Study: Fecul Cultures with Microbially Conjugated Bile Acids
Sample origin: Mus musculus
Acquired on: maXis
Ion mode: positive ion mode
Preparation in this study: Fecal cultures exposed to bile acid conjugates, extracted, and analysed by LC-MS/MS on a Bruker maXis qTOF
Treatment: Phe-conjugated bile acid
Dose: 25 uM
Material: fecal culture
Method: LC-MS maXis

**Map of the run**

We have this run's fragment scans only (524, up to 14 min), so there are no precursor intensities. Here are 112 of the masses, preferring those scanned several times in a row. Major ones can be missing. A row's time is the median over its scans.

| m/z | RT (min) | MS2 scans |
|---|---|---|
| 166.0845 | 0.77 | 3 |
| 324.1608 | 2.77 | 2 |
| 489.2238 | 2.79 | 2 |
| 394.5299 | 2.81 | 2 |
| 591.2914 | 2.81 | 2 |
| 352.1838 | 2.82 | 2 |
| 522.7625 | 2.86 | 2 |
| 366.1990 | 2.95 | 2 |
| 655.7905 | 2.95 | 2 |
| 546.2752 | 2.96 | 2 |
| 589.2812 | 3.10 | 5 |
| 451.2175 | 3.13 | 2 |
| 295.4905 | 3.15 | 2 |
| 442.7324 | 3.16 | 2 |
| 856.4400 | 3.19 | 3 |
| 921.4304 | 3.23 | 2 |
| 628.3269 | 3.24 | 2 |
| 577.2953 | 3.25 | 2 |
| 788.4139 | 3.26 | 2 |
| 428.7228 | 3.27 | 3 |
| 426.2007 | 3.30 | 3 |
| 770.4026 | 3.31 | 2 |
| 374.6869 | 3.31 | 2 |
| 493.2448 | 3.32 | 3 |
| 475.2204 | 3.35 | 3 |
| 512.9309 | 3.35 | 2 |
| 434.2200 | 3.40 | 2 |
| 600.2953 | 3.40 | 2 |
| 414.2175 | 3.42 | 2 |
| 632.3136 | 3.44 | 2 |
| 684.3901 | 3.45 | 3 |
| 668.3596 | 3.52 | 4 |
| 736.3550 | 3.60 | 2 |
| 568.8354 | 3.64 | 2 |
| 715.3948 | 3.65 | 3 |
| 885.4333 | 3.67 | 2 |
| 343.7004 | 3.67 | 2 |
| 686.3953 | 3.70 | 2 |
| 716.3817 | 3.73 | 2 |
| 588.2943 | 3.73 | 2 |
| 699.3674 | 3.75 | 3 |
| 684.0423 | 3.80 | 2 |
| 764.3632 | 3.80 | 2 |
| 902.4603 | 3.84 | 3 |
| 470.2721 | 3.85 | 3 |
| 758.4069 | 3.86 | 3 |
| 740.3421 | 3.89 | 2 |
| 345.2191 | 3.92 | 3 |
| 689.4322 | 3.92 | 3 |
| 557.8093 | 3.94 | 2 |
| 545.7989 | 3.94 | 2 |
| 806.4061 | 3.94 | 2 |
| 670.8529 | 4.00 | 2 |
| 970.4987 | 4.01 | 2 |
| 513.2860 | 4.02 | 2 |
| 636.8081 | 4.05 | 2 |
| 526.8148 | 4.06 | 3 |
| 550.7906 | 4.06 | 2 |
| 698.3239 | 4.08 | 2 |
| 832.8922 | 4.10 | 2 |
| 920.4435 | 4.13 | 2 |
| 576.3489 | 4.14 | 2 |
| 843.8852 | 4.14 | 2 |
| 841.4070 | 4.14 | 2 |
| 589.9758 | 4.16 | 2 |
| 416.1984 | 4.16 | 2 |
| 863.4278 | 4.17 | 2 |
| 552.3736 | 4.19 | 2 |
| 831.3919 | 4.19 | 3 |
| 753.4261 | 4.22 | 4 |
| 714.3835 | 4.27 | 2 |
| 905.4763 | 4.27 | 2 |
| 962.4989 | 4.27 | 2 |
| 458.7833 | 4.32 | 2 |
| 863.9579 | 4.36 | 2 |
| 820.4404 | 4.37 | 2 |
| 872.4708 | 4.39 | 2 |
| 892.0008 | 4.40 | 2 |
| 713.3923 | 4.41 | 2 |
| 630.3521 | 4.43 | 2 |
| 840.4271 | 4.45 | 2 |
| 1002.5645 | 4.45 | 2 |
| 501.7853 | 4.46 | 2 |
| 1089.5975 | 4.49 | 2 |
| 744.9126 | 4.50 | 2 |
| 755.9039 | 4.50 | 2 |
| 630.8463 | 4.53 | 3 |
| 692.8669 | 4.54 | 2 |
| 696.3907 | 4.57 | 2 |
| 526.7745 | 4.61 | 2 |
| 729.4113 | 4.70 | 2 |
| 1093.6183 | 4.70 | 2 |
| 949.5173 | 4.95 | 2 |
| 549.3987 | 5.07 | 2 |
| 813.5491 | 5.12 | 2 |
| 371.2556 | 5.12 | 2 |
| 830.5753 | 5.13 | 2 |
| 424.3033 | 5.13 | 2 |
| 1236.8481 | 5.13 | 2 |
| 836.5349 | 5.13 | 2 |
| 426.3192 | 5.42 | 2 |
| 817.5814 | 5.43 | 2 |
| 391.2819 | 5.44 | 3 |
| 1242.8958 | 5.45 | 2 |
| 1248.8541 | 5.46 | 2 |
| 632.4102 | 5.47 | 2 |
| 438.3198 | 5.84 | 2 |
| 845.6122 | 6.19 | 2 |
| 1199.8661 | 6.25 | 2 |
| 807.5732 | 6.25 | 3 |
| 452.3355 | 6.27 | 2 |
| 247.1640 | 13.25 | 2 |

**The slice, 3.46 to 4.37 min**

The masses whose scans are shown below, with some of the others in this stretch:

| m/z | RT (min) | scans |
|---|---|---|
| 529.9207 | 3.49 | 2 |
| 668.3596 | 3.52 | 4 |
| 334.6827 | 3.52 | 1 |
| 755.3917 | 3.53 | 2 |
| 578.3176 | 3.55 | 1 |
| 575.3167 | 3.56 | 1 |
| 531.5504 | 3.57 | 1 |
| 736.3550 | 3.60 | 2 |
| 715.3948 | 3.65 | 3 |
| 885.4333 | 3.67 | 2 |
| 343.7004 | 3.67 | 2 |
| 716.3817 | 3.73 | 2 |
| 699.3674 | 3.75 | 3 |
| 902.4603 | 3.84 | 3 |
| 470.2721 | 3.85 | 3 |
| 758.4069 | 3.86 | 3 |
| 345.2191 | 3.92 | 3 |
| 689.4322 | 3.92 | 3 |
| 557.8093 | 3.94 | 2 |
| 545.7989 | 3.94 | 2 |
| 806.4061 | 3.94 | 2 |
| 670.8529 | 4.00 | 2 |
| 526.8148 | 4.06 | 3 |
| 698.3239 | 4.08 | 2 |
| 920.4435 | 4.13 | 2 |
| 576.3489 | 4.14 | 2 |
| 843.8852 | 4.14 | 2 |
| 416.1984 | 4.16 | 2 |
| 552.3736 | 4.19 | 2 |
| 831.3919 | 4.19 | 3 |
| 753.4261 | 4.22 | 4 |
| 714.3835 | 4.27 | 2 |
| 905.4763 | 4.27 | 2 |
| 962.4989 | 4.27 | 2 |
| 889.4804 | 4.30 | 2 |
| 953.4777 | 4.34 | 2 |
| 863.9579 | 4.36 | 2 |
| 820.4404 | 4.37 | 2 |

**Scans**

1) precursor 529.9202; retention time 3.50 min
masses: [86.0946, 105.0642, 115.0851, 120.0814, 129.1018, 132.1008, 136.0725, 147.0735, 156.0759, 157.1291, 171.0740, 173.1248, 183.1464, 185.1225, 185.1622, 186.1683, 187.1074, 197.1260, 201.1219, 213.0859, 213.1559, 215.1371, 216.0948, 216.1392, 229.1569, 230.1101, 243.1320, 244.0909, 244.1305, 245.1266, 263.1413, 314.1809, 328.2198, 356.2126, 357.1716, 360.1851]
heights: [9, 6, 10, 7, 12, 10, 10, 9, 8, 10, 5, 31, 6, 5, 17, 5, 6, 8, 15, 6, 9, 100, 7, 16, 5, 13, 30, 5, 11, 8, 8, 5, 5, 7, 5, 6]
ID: Fragments with one fitting formula: 147.0735 C5H11N2O3+, 115.0851 C5H11N2O+, 86.0946 C5H12N+.

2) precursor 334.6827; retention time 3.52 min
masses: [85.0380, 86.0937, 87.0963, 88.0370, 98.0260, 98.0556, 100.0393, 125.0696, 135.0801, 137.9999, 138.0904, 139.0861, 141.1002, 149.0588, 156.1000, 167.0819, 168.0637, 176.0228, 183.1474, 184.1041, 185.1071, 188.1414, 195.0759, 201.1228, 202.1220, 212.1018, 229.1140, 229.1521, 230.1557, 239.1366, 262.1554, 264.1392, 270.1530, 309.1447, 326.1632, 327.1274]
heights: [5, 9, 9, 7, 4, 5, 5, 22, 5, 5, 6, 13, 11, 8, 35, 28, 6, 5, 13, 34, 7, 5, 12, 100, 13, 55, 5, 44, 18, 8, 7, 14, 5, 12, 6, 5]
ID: Fragments with one fitting formula: 88.0370 C3H6NO2+, 85.0380 C3H5N2O+.

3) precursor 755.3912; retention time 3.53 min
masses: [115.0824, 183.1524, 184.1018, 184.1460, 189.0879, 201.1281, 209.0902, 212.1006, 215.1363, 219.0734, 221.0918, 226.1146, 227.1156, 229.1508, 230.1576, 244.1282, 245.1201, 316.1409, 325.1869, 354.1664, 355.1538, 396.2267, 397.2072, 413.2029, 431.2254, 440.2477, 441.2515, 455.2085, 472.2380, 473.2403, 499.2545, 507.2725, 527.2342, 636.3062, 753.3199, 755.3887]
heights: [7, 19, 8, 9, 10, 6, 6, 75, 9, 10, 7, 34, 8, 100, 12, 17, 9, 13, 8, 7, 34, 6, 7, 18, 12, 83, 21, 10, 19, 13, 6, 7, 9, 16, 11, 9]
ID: C33H55N8O12+; most likely C33H54N8O12 as [M+H]+. No structure assigned. (p = 0.76).
Peaks: 755.3887: C33H55N8O12+ precursor; 230.1576: C9H20N5O2+; 212.1006: C9H14N3O3+; 209.0902: C10H13N2O3+

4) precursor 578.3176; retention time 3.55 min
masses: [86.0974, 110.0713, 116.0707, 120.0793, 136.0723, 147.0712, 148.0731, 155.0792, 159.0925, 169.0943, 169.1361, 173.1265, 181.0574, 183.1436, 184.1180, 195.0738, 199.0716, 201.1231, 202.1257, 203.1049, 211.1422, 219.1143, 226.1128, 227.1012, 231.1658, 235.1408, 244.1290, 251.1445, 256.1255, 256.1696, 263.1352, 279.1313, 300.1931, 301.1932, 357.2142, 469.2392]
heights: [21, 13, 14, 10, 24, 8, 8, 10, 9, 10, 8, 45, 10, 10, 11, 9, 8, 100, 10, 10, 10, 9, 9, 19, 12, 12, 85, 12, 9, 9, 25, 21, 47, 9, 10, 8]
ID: C28H44N5O8+; most likely C28H43N5O8 as [M+H]+. No structure assigned. (p = 0.76).
Peaks: 469.2392: C25H33N4O5+; 301.1932: C23H25+; 300.1931: C19H26NO2+; 279.1313: C14H19N2O4+; 263.1352: C14H19N2O3+; 256.1696: C17H22NO+; 256.1255: C11H18N3O4+; 251.1445: C11H23O6+; 235.1408: C13H19N2O2+; 227.1012: C10H15N2O4+; 226.1128: C5H16N5O5+; 219.1143: C17H15+; 211.1422: C11H19N2O2+; 203.1049: C13H15O2+; 195.0738: C9H11N2O3+; 184.1180: C7H14N5O+; 173.1265: C8H17N2O2+; 169.0943: C8H13N2O2+; 155.0792: C7H11N2O2+; 148.0731: C9H10NO+; 120.0793: C8H10N+; 116.0707: C5H10NO2+

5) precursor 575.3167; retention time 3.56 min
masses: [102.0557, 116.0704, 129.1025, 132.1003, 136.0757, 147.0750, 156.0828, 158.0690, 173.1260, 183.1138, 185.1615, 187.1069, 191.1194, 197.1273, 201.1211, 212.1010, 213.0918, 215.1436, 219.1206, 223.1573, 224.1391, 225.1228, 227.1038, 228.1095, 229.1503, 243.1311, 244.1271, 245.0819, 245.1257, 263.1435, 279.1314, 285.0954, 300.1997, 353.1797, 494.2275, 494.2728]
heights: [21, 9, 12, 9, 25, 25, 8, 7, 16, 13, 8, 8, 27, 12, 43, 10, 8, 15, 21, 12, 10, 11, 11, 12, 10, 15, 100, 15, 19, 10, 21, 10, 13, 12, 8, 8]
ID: Tentative composition C28H43N6O7+. This spectrum alone may not be enough to confirm it. (p = 0.74).
Peaks: 494.2728: C27H36N5O4+; 300.1997: C13H26N5O3+; 245.1257: C14H17N2O2+; 244.1271: C10H18N3O4+; 228.1095: C13H14N3O+; 212.1010: C9H14N3O3+; 201.1211: C9H17N2O3+; 197.1273: C10H17N2O2+; 187.1069: C8H15N2O3+; 183.1138: C14H15+; 173.1260: C8H17N2O2+; 158.0690: C9H8N3+; 147.0750: C5H11N2O3+; 136.0757: C8H10NO+; 132.1003: C6H14NO2+; 129.1025: C6H13N2O+; 116.0704: C5H10NO2+

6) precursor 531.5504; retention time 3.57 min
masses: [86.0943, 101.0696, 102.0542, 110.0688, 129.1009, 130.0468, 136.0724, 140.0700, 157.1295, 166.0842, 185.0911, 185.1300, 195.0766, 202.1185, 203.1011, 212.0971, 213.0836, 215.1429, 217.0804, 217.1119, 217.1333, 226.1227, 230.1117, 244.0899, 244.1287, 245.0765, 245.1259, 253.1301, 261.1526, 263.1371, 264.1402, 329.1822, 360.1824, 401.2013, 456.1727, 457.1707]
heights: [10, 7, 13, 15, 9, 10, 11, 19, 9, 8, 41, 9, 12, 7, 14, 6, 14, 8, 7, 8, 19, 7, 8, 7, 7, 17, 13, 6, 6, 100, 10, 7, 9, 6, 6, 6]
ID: Fragments with one fitting formula: 102.0542 C4H8NO2+, 101.0696 C4H9N2O+, 86.0943 C5H12N+.

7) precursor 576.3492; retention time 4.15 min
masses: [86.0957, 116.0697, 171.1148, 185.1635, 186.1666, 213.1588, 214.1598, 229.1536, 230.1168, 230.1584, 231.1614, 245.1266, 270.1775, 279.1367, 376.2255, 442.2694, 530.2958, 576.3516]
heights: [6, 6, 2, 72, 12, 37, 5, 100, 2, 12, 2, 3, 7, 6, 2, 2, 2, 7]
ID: Fragments with one fitting formula: 116.0697 C5H10NO2+, 86.0957 C5H12N+.

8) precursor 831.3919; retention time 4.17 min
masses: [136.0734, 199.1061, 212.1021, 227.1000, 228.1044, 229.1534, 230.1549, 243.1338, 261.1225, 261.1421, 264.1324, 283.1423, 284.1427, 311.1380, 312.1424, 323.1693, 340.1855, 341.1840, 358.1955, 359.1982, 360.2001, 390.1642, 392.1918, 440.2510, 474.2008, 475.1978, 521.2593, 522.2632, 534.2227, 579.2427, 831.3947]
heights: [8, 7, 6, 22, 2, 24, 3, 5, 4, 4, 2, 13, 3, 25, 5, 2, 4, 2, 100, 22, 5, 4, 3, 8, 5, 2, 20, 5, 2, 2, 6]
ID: Tentative composition C43H55N6O11+. (p = 0.56).
Peaks: 199.1061: C9H15N2O3+; 136.0734: C8H10NO+

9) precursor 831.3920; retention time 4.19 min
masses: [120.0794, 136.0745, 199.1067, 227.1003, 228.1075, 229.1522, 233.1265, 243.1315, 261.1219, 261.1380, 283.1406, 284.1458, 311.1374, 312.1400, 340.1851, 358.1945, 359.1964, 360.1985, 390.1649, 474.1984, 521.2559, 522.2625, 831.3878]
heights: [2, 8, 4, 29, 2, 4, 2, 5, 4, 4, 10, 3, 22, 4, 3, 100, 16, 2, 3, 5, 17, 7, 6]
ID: [M+H]+ of C43H54N6O11; a weak lead is CC(C)CC(NC(=O)C(CCC(=O)O)NC(=O)C1CCCN1C(=O)C(Cc1ccc(O)cc1)NC(=O)C(Cc1ccccc1)NC(=O)C(N)Cc1ccc(O)cc1)C(=O)O or something close to it. (p = 0.52). Likely class: Polypeptides.
Peaks: 831.3878: C43H55N6O11+ precursor; 283.1406: C17H19N2O2+; 261.1380: C18H17N2+; 199.1067: C9H15N2O3+; 136.0745: C8H10NO+
Possible structures for C43H54N6O11 [M+H]+ (probability): CC(C)CC(NC(=O)C(CCC(=O)O)NC(=O)C1CCCN1C(=O)C(Cc1ccc(O)cc1)NC(=O)C(Cc1ccccc1)NC(=O)C(N)Cc1ccc(O)cc1)C(=O)O (38%); not listed (62%)

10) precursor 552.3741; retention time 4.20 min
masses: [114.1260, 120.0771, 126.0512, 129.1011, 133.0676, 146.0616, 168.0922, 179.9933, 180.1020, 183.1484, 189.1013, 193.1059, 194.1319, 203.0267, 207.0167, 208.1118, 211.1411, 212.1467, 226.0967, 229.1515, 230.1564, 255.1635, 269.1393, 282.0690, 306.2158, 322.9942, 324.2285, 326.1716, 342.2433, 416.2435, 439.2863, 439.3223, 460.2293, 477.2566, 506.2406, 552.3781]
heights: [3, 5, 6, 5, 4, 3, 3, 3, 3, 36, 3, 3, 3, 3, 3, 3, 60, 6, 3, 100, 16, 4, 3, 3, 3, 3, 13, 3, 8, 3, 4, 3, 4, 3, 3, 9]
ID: C28H50N5O6+; most likely C28H49N5O6 as [M+H]+. No structure assigned. (p = 0.78).
Peaks: 342.2433: C16H32N5O3+; 255.1635: C8H23N4O5+; 211.1411: C11H19N2O2+; 183.1484: C10H19N2O+; 129.1011: C6H13N2O+
Possible structures for C28H49N5O6 [M+H]+ (probability): CC(C)CC(N)C(=O)N1CCCC1C(=O)NC(CC(C)C)C(=O)N1CCCC1C(=O)NC(CC(C)C)C(=O)O (15%); CCC(C)C(N)C(=O)N1CCCC1C(=O)NC(C(=O)N1CCCC1C(=O)NC(C(=O)O)C(C)CC)C(C)CC (in silico) (3%); not listed (82%)

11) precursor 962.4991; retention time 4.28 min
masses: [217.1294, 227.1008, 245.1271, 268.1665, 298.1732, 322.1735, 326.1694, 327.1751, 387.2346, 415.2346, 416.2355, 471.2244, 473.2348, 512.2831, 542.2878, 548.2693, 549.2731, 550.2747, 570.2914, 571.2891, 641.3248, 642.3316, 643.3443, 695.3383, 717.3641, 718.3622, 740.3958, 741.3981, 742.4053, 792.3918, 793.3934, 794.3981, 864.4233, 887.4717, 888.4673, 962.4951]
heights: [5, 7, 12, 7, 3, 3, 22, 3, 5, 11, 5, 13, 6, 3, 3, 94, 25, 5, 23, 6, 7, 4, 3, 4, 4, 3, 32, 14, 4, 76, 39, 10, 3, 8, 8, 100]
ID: C48H68N9O12+; most likely C48H67N9O12 as [M+H]+. No structure assigned. (p = 0.84). Likely class: Carboxylic acids and derivatives.
Peaks: 962.4951: C48H68N9O12+ precursor; 268.1665: C18H22NO+
Possible structures for C48H67N9O12 [M+H]+ (probability): CC(NC(=O)C(N)C(C)C)C(=O)N1CCCC1C(=O)NC(Cc1ccccc1)C(=O)N1CCCC1C(=O)NC(CCC(=O)O)C(=O)NC(C(=O)NC(Cc1ccccc1)C(=O)NCC(=O)O)C(C)C (in silico) (14%); not listed (86%)

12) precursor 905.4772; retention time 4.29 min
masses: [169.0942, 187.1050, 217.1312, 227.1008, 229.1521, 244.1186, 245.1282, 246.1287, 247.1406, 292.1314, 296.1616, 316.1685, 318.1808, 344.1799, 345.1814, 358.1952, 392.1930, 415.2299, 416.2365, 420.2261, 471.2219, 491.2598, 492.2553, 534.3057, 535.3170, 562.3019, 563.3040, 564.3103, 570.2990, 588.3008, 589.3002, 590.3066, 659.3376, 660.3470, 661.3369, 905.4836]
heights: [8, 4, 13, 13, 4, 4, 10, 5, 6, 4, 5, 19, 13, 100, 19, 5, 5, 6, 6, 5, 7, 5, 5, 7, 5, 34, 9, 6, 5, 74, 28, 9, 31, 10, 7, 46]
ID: [M+H]+ of C46H64N8O11; a weak lead is CC(NC(=O)C(NC(=O)C(N)Cc1ccccc1)C(C)C)C(=O)N1CCCC1C(=O)NC(Cc1ccccc1)C(=O)N1CCCC1C(=O)NC(CCC(=O)O)C(=O)NC(C(=O)O)C(C)C or something close to it. (p = 0.63).
Peaks: 217.1312: C13H17N2O+

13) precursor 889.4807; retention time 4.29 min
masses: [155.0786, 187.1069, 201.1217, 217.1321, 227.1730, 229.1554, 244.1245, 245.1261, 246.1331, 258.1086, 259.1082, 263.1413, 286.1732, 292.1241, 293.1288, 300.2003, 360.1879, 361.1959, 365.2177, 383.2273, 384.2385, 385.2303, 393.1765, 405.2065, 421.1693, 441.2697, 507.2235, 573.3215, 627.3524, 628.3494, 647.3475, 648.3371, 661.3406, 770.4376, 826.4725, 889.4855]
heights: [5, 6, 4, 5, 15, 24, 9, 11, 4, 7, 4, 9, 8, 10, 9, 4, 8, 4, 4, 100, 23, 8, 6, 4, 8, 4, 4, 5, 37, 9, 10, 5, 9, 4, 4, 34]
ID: C46H65N8O10+; most likely C46H64N8O10 as [M+H]+. No structure assigned. (p = 0.72).
Peaks: 245.1261: C14H17N2O2+; 227.1730: C12H23N2O2+; 217.1321: C13H17N2O+; 201.1217: C9H17N2O3+; 187.1069: C8H15N2O3+
Possible structures for C46H64N8O10 [M+H]+ (probability): CCC(C)C(NC(=O)C1CCCN1C(=O)CNC(=O)C1CCCN1C(=O)C(Cc1ccccc1)NC(=O)C1CCCN1C(=O)C(Cc1ccc(O)cc1)NC(=O)C(N)C(C)C)C(=O)O (17%); not listed (83%)

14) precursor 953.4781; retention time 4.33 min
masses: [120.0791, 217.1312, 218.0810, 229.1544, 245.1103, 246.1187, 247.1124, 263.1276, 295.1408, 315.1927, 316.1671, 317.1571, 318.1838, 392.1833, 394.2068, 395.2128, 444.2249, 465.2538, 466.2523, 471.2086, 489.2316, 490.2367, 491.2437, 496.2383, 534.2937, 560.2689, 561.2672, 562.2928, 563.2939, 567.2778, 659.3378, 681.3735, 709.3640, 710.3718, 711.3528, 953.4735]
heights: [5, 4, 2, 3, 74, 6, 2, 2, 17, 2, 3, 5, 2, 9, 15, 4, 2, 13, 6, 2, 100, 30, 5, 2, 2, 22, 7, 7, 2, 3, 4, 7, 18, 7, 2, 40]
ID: Tentative composition C50H65N8O11+. (p = 0.66).
Peaks: 953.4735: C50H65N8O11+ precursor; 120.0791: C8H10N+
Possible structures for C50H64N8O11 [M+H]+ (probability): CC(NC(=O)C(NC(=O)C(Cc1ccccc1)NC(=O)C(N)Cc1ccccc1)C(C)C)C(=O)N1CCCC1C(=O)NC(Cc1ccccc1)C(=O)N1CCCC1C(=O)NC(CCC(=O)O)C(=O)O (in silico) (12%); not listed (88%)

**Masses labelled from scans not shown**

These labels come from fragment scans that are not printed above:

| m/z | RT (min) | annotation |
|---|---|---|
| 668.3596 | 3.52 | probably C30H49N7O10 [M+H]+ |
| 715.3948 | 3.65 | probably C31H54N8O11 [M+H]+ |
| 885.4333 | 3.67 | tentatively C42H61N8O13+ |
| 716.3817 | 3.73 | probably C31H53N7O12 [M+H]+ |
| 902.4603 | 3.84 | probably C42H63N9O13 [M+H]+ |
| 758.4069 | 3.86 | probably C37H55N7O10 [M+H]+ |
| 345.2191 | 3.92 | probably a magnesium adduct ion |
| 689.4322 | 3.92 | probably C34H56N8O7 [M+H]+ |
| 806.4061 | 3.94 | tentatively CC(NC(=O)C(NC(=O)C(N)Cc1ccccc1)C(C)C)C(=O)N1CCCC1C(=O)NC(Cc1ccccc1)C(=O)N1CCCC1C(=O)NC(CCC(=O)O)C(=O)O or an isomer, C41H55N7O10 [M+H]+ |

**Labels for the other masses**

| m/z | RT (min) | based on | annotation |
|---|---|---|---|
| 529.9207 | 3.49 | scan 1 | no label |
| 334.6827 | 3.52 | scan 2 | no label |
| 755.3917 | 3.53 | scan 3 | probably C33H54N8O12 [M+H]+ |
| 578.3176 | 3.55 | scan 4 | probably C28H43N5O8 [M+H]+ |
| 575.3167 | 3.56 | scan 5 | tentatively C28H43N6O7+ |
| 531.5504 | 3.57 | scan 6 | no label |
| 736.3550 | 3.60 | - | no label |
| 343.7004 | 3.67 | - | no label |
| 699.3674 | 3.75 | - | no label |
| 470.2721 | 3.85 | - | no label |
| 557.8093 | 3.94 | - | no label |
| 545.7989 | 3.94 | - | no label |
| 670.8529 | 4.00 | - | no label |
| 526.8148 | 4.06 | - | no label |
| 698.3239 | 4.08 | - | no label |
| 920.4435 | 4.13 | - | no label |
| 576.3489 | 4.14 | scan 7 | no label |
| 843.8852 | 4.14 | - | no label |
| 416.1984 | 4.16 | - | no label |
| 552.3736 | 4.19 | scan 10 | probably C28H49N5O6 [M+H]+ |
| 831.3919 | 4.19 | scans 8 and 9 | tentatively CC(C)CC(NC(=O)C(CCC(=O)O)NC(=O)C1CCCN1C(=O)C(Cc1ccc(O)cc1)NC(=O)C(Cc1ccccc1)NC(=O)C(N)Cc1ccc(O)cc1)C(=O)O or an isomer, C43H54N6O11 [M+H]+ |
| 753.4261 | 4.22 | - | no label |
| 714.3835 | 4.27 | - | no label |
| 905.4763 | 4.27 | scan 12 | tentatively CC(NC(=O)C(NC(=O)C(N)Cc1ccccc1)C(C)C)C(=O)N1CCCC1C(=O)NC(Cc1ccccc1)C(=O)N1CCCC1C(=O)NC(CCC(=O)O)C(=O)NC(C(=O)O)C(C)C or an isomer, C46H64N8O11 [M+H]+ |
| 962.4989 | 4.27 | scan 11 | probably C48H67N9O12 [M+H]+ |
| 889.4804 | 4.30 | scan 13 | probably C46H64N8O10 [M+H]+ |
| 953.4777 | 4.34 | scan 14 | tentatively C50H65N8O11+ |
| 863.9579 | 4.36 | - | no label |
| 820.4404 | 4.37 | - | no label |